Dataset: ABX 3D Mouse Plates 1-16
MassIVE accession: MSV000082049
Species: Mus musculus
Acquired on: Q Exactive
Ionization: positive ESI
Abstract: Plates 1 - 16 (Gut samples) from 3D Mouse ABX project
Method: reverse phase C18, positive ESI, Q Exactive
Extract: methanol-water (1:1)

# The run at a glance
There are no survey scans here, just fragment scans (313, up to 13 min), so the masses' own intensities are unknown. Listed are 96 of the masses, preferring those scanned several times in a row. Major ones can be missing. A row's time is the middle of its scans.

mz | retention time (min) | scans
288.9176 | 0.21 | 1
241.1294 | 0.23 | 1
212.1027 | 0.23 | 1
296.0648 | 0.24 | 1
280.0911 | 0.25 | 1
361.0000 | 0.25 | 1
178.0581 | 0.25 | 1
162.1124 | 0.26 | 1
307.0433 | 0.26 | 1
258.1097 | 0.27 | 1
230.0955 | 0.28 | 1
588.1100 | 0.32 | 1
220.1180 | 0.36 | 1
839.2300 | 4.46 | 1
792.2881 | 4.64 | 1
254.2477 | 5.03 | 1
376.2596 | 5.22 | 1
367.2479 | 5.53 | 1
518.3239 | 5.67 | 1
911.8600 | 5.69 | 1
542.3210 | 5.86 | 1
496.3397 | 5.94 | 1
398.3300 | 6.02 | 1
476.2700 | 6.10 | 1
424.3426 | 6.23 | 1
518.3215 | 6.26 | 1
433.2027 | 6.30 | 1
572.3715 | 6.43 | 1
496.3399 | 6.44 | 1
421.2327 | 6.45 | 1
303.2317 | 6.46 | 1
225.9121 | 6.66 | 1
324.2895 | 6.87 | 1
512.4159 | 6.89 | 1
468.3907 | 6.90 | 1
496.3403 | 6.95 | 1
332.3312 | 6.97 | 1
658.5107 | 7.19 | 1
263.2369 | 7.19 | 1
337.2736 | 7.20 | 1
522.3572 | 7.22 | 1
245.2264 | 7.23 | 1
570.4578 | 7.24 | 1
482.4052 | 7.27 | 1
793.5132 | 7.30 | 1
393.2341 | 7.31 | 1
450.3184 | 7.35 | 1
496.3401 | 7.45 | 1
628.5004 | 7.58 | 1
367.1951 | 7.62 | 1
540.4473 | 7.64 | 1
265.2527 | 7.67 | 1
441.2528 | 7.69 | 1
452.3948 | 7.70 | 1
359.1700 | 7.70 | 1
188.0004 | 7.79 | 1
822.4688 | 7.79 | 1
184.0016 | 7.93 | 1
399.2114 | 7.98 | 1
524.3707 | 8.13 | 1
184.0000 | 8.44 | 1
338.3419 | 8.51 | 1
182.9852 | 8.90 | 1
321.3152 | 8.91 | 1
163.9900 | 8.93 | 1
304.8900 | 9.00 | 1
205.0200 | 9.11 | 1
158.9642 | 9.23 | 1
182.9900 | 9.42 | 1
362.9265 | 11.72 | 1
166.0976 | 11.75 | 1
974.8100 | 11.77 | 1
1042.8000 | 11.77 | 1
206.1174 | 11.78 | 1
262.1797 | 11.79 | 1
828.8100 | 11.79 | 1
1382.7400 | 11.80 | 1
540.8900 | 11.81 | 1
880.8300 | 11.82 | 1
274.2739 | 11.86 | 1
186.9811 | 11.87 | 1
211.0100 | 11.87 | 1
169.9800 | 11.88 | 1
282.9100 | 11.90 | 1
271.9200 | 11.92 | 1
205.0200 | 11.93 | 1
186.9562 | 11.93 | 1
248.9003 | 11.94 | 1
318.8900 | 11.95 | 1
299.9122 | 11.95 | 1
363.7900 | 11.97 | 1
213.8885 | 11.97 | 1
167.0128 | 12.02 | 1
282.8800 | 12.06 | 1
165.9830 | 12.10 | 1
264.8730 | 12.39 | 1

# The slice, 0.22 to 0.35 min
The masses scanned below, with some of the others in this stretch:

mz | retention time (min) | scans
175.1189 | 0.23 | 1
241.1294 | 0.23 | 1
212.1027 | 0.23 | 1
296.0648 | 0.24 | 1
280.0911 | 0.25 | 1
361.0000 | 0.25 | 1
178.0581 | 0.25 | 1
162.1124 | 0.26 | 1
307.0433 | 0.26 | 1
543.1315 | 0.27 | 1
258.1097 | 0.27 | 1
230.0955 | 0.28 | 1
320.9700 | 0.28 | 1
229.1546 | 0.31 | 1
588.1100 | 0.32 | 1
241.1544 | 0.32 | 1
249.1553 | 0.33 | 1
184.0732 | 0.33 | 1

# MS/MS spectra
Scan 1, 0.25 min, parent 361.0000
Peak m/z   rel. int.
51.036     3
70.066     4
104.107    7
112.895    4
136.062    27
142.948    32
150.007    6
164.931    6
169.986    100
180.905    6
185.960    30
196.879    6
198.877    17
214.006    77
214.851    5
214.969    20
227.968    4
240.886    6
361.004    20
Small ions: 136.062 C5H6N5+, 104.107 C5H14NO+. Often a marker: 136.062 (protonated adenine); isomers are possible.

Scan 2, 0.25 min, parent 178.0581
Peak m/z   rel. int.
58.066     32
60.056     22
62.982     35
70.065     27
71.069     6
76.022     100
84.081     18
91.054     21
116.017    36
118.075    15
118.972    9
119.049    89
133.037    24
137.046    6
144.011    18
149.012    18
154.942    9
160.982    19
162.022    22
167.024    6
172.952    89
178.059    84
Tentative composition C6H9N3NaO2+.

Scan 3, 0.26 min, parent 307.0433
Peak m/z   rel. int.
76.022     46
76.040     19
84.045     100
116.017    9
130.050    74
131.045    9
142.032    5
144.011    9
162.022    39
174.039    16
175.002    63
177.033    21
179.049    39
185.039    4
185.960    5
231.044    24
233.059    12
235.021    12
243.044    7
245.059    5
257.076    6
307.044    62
Losses from the precursor: C5H8O4 to 175.002. Small ions: 130.050 C5H8NO3+, 84.045 C4H6NO+, 76.040 C2H6NO2+. Often a marker: 84.045 (glutamate or glutamine fragment); isomers are possible.

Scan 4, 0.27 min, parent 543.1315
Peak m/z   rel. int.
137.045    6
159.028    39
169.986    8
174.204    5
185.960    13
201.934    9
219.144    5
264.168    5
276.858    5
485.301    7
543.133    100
The ion is C21H28NaO15+. A better scan would help confirm this.

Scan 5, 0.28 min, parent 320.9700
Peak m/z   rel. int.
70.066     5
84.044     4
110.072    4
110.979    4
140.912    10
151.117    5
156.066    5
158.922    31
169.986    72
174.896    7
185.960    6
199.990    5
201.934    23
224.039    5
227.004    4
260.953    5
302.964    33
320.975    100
Likely inorganic or metal-containing ion. (p = 0.80)

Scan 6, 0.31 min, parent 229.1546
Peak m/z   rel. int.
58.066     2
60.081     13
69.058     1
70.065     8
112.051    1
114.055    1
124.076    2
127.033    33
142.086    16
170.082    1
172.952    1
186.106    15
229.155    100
The ion is C11H21N2O3+. A better scan would help confirm this.

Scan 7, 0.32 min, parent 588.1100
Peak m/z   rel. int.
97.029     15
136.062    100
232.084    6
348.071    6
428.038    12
Likely CCOC1OC(COP(=O)(O)OP(=O)(O)OCC2OC(n3cnc4c(N)ncnc43)C(O)C2O)C(O)C1O or a close isomer (C17H27N5O14P2, [M+H]+). (p = 0.70). Likely class: Purine nucleotides.
Peak assignments: 97.029 = C5H5O2+; 136.062 = C5H6N5+; 232.084 = C10H10N5O2+

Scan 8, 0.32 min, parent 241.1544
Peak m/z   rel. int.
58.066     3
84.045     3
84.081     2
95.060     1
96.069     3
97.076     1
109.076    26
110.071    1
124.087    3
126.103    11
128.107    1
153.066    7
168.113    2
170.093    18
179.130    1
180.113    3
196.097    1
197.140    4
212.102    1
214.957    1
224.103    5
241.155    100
The ion is C12H21N2O3+. A better scan would help confirm this.

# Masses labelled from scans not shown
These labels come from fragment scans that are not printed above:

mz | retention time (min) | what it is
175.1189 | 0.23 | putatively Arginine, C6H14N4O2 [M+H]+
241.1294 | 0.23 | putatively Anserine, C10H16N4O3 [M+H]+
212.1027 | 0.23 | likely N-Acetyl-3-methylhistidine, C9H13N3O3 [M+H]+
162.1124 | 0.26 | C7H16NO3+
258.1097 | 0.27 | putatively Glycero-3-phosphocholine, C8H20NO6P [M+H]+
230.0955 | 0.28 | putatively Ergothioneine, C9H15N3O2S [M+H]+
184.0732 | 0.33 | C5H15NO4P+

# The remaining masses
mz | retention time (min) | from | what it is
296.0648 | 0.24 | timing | probably [M+K]+ of the molecule that gives 258.1097 (putatively Glycero-3-phosphocholine)
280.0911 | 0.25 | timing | probably [M+Na]+ of the molecule that gives 258.1097 (putatively Glycero-3-phosphocholine)
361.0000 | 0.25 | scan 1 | unknown
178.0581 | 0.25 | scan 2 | tentatively C6H9N3NaO2+
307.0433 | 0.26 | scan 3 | unknown
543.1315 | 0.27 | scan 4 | probably C21H28NaO15+
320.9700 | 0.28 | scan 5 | probably an inorganic or metal-containing ion
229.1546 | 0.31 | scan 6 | probably C11H21N2O3+
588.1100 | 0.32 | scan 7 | likely CCOC1OC(COP(=O)(O)OP(=O)(O)OCC2OC(n3cnc4c(N)ncnc43)C(O)C2O)C(O)C1O or an isomer, C17H27N5O14P2 [M+H]+
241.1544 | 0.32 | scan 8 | probably C12H21N2O3+
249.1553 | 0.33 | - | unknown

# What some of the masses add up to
- At 0.27 min, 3 masses probably come from one molecule, putatively Glycero-3-phosphocholine (C8H20NO6P): 258.1097 [M+H]+, 280.0911 [M+Na]+ and 296.0648 [M+K]+.